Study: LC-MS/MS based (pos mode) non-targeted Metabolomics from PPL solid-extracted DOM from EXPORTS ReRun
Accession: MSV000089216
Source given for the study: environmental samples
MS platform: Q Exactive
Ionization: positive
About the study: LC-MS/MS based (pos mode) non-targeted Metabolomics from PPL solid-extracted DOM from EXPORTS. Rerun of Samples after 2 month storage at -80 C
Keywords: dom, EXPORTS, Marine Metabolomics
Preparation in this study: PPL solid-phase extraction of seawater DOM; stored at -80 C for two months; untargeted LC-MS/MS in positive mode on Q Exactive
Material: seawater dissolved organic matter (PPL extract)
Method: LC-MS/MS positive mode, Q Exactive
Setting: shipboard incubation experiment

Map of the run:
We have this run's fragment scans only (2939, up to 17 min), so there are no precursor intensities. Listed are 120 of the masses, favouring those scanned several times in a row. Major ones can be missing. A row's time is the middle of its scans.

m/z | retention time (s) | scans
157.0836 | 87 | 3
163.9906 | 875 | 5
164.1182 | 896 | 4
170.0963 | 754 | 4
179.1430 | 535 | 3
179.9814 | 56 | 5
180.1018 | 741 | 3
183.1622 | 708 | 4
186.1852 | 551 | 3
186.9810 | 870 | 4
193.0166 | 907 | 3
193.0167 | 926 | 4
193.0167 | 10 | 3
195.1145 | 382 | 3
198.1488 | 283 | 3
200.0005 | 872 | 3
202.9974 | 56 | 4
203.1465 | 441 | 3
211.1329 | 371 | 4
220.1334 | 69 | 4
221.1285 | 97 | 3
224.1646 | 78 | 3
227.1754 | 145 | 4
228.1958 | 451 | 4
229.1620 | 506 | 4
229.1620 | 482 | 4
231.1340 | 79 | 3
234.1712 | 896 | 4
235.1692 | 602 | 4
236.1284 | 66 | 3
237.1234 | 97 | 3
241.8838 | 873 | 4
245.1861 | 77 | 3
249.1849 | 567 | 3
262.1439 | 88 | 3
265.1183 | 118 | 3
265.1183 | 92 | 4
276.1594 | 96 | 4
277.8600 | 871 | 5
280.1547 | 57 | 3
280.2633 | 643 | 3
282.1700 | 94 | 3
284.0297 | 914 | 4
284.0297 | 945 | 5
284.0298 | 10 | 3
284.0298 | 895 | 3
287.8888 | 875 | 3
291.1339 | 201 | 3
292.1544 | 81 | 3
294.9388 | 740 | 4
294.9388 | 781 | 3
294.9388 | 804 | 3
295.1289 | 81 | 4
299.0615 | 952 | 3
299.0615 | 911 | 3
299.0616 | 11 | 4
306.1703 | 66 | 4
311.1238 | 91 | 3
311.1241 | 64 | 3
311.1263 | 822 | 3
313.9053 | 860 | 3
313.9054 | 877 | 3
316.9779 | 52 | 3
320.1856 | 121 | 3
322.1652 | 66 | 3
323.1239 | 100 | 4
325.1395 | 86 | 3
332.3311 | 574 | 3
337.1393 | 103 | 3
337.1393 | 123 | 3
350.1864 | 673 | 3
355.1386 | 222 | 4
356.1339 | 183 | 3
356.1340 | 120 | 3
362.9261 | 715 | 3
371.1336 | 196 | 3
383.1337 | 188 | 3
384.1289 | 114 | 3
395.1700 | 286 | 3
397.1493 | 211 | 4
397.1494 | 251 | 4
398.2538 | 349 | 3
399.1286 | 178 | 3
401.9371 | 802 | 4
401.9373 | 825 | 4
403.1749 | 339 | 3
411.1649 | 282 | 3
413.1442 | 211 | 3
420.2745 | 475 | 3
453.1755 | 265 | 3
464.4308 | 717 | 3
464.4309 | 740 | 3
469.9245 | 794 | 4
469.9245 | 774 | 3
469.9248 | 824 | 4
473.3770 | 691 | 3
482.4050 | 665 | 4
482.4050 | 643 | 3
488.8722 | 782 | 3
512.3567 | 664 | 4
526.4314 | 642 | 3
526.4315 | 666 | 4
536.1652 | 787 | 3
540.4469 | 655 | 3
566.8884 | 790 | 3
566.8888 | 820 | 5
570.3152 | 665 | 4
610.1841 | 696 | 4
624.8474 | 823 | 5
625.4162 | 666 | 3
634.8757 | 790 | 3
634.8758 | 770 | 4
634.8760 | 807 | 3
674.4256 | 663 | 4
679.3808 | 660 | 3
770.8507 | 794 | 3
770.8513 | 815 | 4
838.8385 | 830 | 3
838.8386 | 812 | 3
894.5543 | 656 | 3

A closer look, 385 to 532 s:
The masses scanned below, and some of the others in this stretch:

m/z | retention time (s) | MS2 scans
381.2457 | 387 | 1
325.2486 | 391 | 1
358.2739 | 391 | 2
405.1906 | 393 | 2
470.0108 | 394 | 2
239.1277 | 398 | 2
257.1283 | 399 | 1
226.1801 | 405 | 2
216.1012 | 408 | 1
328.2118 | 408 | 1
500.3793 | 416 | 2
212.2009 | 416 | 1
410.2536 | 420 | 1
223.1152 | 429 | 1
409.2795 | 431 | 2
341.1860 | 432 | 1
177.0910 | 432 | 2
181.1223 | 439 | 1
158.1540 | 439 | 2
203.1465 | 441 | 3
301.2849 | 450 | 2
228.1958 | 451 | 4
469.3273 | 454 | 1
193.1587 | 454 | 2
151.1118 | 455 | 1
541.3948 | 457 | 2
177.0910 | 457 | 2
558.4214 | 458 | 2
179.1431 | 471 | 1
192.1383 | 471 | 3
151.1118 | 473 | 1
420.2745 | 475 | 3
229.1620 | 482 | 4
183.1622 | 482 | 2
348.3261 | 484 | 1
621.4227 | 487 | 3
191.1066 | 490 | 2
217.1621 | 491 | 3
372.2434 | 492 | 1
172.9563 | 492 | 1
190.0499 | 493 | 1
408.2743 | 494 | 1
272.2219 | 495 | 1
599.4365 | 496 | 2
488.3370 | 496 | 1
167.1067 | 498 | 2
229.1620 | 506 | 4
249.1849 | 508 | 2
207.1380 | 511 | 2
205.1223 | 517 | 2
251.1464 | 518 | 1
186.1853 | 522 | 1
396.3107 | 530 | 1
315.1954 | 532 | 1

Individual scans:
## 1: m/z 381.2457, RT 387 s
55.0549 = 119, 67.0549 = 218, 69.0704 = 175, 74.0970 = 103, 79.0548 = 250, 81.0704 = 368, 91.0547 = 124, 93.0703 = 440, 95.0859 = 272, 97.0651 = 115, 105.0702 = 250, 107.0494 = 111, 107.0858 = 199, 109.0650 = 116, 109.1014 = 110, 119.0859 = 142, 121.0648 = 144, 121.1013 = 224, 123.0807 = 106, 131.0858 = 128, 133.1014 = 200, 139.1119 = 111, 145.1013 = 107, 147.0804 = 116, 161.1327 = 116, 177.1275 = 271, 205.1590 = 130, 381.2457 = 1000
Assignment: Level 4: C22H37O3S+.
Annotated peaks:
- 55.0549 C4H7+
- 67.0549 C5H7+
- 69.0704 C5H9+
- 79.0548 C6H7+
- 81.0704 C6H9+
- 91.0547 C7H7+
- 93.0703 C7H9+
- 95.0859 C7H11+
- 97.0651 C6H9O+
- 105.0702 C8H9+
- 107.0494 C7H7O+
- 107.0858 C8H11+
- 109.0650 C7H9O+
- 109.1014 C8H13+
- 119.0859 C9H11+
- 121.0648 C8H9O+
- 121.1013 C9H13+
- 123.0807 C8H11O+
- 131.0858 C10H11+
- 133.1014 C10H13+
- 139.1119 C9H15O+
- 145.1013 C11H13+
- 147.0804 C10H11O+
- 161.1327 C12H17+
- 177.1275 C12H17O+
- 205.1590 C14H21O+
- 381.2457 C22H37O3S+ precursor

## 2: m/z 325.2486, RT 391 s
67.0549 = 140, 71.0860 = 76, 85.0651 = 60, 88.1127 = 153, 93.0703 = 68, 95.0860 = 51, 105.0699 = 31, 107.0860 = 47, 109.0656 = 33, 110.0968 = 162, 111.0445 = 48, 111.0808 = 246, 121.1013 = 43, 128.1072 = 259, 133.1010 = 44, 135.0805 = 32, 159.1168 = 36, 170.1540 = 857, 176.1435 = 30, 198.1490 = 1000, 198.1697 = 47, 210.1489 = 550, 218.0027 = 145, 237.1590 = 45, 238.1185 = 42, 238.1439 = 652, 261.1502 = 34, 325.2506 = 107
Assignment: Composition C18H33N2O3+; not identified further. Estimated probability 0.96.
Annotated peaks:
- 67.0549 C5H7+
- 71.0860 C5H11+
- 85.0651 C5H9O+
- 88.1127 C5H14N+
- 93.0703 C7H9+
- 95.0860 C7H11+
- 107.0860 C8H11+
- 110.0968 C7H12N+
- 111.0445 C6H7O2+
- 111.0808 C7H11O+
- 121.1013 C9H13+
- 128.1072 C7H14NO+
- 133.1010 C10H13+
- 170.1540 C10H20NO+
- 198.1490 C11H20NO2+
- 210.1489 C12H20NO2+
- 238.1439 C13H20NO3+ (loss of C5H13N)
- 325.2506 C18H33N2O3+ precursor

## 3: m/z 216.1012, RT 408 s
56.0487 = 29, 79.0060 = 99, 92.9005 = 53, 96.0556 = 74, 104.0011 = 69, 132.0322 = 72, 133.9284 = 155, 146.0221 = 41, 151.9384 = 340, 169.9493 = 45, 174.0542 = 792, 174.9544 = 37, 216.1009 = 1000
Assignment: Composition C8H15ClN5+; not identified further. Estimated probability 0.99. Class: Triazines. Possibly formed in the source.
Annotated peaks:
- 96.0556 C4H6N3+
- 132.0322 C4H7ClN3+ (loss of C4H8N2)
- 174.0542 C5H9ClN5+ (loss of C3H6)
- 216.1009 C8H15ClN5+ precursor

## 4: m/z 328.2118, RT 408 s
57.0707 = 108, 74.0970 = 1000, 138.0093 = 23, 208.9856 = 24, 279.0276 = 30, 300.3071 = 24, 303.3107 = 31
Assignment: Best ion formula, uncertain: C17H30NO5+. Estimated probability 0.85.
Annotated peaks:
- 57.0707 C4H9+
- 74.0970 C4H12N+

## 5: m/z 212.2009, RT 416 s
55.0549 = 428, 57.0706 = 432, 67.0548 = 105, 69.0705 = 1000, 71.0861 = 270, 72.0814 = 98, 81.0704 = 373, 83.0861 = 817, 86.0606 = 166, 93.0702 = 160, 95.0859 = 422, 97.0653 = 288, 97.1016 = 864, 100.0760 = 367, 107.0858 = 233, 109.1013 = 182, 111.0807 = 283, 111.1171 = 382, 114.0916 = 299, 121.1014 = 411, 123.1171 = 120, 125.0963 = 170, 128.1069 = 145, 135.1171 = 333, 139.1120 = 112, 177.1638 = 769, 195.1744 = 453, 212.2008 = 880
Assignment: Composition C13H26NO+; not identified further. Estimated probability 1.00.
Annotated peaks:
- 55.0549 C4H7+
- 57.0706 C4H9+
- 67.0548 C5H7+
- 69.0705 C5H9+
- 71.0861 C5H11+
- 72.0814 C4H10N+
- 81.0704 C6H9+
- 83.0861 C6H11+
- 86.0606 C4H8NO+
- 93.0702 C7H9+
- 95.0859 C7H11+
- 97.0653 C6H9O+
- 97.1016 C7H13+
- 100.0760 C5H10NO+
- 107.0858 C8H11+
- 109.1013 C8H13+
- 111.0807 C7H11O+
- 111.1171 C8H15+
- 114.0916 C6H12NO+ (loss of C7H14)
- 123.1171 C9H15+ (loss of C4H11NO)
- 125.0963 C8H13O+ (loss of C5H13N)
- 128.1069 C7H14NO+ (loss of C6H12)
- 135.1171 C10H15+
- 139.1120 C9H15O+ (loss of C4H11N)
- 177.1638 C13H21+ (loss of H2O + NH3)
- 195.1744 C13H23O+ (loss of NH3)
- 212.2008 C13H26NO+ precursor

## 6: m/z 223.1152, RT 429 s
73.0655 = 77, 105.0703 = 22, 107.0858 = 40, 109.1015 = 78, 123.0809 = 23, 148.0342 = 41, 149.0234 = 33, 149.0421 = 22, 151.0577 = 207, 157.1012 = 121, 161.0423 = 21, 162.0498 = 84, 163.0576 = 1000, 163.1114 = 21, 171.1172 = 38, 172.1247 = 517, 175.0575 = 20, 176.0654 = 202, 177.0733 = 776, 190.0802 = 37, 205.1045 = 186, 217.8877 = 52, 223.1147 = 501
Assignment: Composition C13H19OS+; not identified further. Estimated probability 1.00. Class: Thiophenols.
Annotated peaks:
- 73.0655 C4H9O+
- 109.1015 C8H13+
- 151.0577 C9H11S+ (loss of C4H8O)
- 157.1012 C12H13+
- 163.0576 C10H11S+ (loss of C3H8O)
- 172.1247 C13H16+•
- 176.0654 C11H12S+•
- 177.0733 C11H13S+ (loss of C2H6O)
- 205.1045 C13H17S+ (loss of H2O)
- 223.1147 C13H19OS+ precursor

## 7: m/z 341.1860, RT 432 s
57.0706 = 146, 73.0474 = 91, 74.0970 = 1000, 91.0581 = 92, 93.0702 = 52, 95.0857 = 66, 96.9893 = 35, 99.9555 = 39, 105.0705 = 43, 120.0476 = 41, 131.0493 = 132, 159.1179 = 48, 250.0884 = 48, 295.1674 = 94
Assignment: Likely formula C20H24N2O3 ([M+H]+, ion C20H25N2O3+). Estimated probability 0.81.
Annotated peaks:
- 57.0706 C4H9+
- 74.0970 C4H12N+
- 93.0702 C7H9+
- 95.0857 C7H11+
- 105.0705 C8H9+
- 131.0493 C9H7O+
- 159.1179 C12H15+

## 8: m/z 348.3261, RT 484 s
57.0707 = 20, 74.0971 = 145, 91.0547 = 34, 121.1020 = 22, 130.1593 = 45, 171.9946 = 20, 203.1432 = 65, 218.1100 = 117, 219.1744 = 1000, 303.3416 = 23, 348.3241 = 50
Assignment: Composition C23H42NO+; not identified further. Estimated probability 1.00. Class: Benzene and substituted derivatives.
Annotated peaks:
- 74.0971 C4H12N+
- 130.1593 C8H20N+
- 219.1744 C15H23O+
- 348.3241 C23H42NO+ precursor

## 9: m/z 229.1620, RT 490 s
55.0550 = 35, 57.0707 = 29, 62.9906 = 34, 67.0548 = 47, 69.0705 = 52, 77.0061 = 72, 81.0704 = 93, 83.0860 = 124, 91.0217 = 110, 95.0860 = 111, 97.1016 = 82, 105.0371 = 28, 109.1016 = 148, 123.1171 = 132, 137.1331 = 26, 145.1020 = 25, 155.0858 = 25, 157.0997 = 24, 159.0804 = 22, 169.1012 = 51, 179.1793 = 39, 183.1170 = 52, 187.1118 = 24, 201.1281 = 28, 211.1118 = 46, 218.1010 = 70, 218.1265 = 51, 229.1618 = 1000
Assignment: Best ion formula, uncertain: C13H25OS+. Estimated probability 0.56.
Annotated peaks:
- 55.0550 C4H7+
- 57.0707 C4H9+
- 62.9906 CH3OS+
- 67.0548 C5H7+
- 69.0705 C5H9+
- 77.0061 C2H5OS+
- 81.0704 C6H9+
- 83.0860 C6H11+
- 91.0217 C3H7OS+
- 95.0860 C7H11+
- 97.1016 C7H13+
- 105.0371 C4H9OS+
- 109.1016 C8H13+
- 123.1171 C9H15+
- 137.1331 C10H17+ (loss of C3H8OS)
- 179.1793 C13H23+ (loss of H2OS)
- 229.1618 C13H25OS+ precursor

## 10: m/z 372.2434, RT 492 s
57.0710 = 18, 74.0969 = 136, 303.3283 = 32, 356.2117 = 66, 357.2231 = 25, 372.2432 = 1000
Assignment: Tentatively Gentian violet cation, CN(C)c1ccc(C(=C2C=CC(=[N+](C)C)C=C2)c2ccc(N(C)C)cc2)cc1 or a related isomer (C25H30N3, [M]+). Estimated probability 0.65.
Annotated peaks:
- 57.0710 C4H9+
- 74.0969 C4H12N+
- 372.2432 C25H30N3+ precursor
Possible structures for C25H30N3 [M]+ (probability):
- Gentian violet cation, CN(C)c1ccc(C(=C2C=CC(=[N+](C)C)C=C2)c2ccc(N(C)C)cc2)cc1 (0.41)
- other (0.59)

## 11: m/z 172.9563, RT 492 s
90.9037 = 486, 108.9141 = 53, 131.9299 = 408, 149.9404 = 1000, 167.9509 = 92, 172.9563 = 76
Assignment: Likely inorganic or metal-containing ion. Estimated probability 0.80.

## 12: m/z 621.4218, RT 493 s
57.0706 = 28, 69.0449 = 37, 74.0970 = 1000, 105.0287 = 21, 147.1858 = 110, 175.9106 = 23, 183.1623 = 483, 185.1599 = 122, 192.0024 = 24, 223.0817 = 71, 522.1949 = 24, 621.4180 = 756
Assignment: Candidate ion formulas, none certain: C33H57N4O7+ 0.10. Low-mass fragments fit 74.0970 C4H12N+.

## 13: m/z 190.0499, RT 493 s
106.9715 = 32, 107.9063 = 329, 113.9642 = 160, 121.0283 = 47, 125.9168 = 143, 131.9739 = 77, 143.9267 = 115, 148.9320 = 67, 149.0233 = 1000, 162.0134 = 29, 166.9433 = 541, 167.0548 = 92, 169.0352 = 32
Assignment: Best ion formula, uncertain: C10H8NO3+. Much of the strong signal is not assigned to this ion.

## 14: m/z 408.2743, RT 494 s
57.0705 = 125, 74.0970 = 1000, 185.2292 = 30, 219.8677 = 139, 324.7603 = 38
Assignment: Best ion formula, uncertain: C23H38NO5+. Estimated probability 0.57.
Annotated peaks:
- 57.0705 C4H9+
- 74.0970 C4H12N+

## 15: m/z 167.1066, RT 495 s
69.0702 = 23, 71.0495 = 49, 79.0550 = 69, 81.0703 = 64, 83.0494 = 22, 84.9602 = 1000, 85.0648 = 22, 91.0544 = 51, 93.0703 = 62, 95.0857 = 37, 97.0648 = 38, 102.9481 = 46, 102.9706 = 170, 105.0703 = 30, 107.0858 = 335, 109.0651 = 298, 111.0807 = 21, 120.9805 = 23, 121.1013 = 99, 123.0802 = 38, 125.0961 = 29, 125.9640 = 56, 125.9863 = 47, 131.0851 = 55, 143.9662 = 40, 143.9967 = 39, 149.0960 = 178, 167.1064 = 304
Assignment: Likely formula C10H14O2 ([M+H]+, ion C10H15O2+). Much of the strong signal is not assigned to this ion.

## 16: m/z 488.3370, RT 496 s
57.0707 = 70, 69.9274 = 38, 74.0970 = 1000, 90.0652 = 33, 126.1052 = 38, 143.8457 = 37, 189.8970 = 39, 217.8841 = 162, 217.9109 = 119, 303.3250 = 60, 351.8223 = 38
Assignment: Candidate ion formulas, none certain: C29H46NO5+ 0.11. Low-mass fragments fit 74.0970 C4H12N+.

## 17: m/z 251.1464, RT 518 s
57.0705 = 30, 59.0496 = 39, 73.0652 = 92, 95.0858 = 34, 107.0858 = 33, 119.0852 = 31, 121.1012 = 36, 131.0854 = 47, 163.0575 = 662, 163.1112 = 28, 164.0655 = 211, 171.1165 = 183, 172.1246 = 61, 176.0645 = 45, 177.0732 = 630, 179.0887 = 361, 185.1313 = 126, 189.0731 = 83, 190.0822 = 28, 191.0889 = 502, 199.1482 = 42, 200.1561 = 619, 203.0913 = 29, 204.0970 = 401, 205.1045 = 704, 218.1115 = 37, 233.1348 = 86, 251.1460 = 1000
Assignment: Best ion formula, uncertain: C15H23OS+. Estimated probability 0.87.
Annotated peaks:
- 57.0705 C4H9+
- 59.0496 C3H7O+
- 73.0652 C4H9O+
- 95.0858 C7H11+
- 107.0858 C8H11+
- 119.0852 C9H11+
- 121.1012 C9H13+
- 131.0854 C10H11+
- 163.0575 C10H11S+ (loss of C5H12O)
- 164.0655 C10H12S+•
- 171.1165 C13H15+
- 177.0732 C11H13S+ (loss of C4H10O)
- 179.0887 C11H15S+ (loss of C4H8O)
- 189.0731 C12H13S+
- 191.0889 C12H15S+ (loss of C3H8O)
- 199.1482 C15H19+
- 200.1561 C15H20+•
- 204.0970 C13H16S+•
- 205.1045 C13H17S+ (loss of C2H6O)
- 251.1460 C15H23OS+ precursor

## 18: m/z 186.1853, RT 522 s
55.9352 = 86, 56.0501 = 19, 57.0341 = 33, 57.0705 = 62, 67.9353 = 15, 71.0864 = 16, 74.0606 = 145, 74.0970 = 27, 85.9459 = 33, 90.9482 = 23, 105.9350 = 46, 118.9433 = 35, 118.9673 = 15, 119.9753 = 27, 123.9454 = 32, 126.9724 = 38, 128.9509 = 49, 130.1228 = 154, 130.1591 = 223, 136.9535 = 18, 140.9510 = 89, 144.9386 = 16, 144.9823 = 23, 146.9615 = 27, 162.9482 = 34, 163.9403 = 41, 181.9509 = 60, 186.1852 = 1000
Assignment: Likely formula C11H23NO ([M+H]+, ion C11H24NO+). Estimated probability 1.00.
Annotated peaks:
- 56.0501 C3H6N+
- 57.0341 C3H5O+
- 57.0705 C4H9+
- 71.0864 C5H11+
- 74.0606 C3H8NO+
- 74.0970 C4H12N+
- 130.1228 C7H16NO+ (loss of C4H8)
- 130.1591 C8H20N+ (loss of C3H4O)
- 186.1852 C11H24NO+ precursor
Possible structures for C11H23NO [M+H]+ (probability):
- N,N-dibutylpropanamide, CCCCN(CCCC)C(=O)CC (0.36)
- other (0.64)

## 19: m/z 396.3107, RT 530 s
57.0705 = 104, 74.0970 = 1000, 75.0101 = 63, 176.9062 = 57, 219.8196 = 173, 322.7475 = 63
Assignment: Best ion formula, uncertain: C23H42NO4+. Estimated probability 0.90.
Annotated peaks:
- 57.0705 C4H9+

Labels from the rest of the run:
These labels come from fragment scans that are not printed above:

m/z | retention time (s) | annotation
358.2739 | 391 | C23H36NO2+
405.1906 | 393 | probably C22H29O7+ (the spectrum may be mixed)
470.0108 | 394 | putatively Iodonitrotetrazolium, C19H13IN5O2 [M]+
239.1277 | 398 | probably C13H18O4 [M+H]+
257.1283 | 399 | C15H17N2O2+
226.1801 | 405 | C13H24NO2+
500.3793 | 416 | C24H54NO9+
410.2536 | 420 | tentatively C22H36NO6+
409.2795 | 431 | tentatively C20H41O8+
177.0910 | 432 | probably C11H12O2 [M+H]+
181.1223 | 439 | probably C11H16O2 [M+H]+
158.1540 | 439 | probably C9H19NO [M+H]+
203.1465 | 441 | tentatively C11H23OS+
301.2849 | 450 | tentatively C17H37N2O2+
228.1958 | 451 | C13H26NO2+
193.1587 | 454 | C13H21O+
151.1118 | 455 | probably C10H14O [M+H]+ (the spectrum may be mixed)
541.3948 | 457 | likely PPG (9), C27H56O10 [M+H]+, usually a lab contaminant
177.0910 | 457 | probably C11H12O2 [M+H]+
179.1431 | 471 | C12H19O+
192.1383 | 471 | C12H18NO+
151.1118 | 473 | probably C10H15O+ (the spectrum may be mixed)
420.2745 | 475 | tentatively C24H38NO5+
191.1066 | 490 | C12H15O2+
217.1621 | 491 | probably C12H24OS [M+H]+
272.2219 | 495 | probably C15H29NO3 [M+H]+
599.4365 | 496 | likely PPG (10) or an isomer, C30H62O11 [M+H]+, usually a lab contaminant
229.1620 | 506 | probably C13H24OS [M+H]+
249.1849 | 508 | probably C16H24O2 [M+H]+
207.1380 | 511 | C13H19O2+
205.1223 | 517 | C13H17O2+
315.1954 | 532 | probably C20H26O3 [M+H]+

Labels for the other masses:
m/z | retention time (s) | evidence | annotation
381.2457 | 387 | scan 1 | C22H37O3S+
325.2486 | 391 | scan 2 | C18H33N2O3+
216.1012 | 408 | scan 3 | C8H15ClN5+
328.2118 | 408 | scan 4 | tentatively C17H30NO5+
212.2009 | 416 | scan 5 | C13H26NO+
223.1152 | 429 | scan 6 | C13H19OS+
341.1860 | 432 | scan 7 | probably C20H24N2O3 [M+H]+
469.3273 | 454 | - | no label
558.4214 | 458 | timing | probably [M+NH4]+ of the molecule that gives 541.3948 (likely PPG (9)), usually a lab contaminant
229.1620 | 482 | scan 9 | tentatively C13H25OS+
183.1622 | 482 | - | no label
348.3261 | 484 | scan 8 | C23H42NO+
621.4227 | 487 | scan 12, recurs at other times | no label (perhaps background, or a peak's tail)
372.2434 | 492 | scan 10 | tentatively Gentian violet cation or an isomer, C25H30N3 [M]+, usually a lab contaminant
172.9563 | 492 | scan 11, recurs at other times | probably an inorganic or metal-containing ion (perhaps background, or a peak's tail)
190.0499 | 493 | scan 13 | tentatively C10H8NO3+ (the spectrum may be mixed)
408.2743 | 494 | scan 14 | tentatively C23H38NO5+
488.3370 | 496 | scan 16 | no label
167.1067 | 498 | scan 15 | probably C10H14O2 [M+H]+ (the spectrum may be mixed)
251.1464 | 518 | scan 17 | tentatively C15H23OS+
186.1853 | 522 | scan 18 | probably C11H23NO [M+H]+
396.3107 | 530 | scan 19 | tentatively C23H42NO4+

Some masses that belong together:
- At 457 s, 2 masses probably come from one molecule, likely PPG (9) (C27H56O10), usually a lab contaminant: 541.3948 [M+H]+ and 558.4214 [M+NH4]+.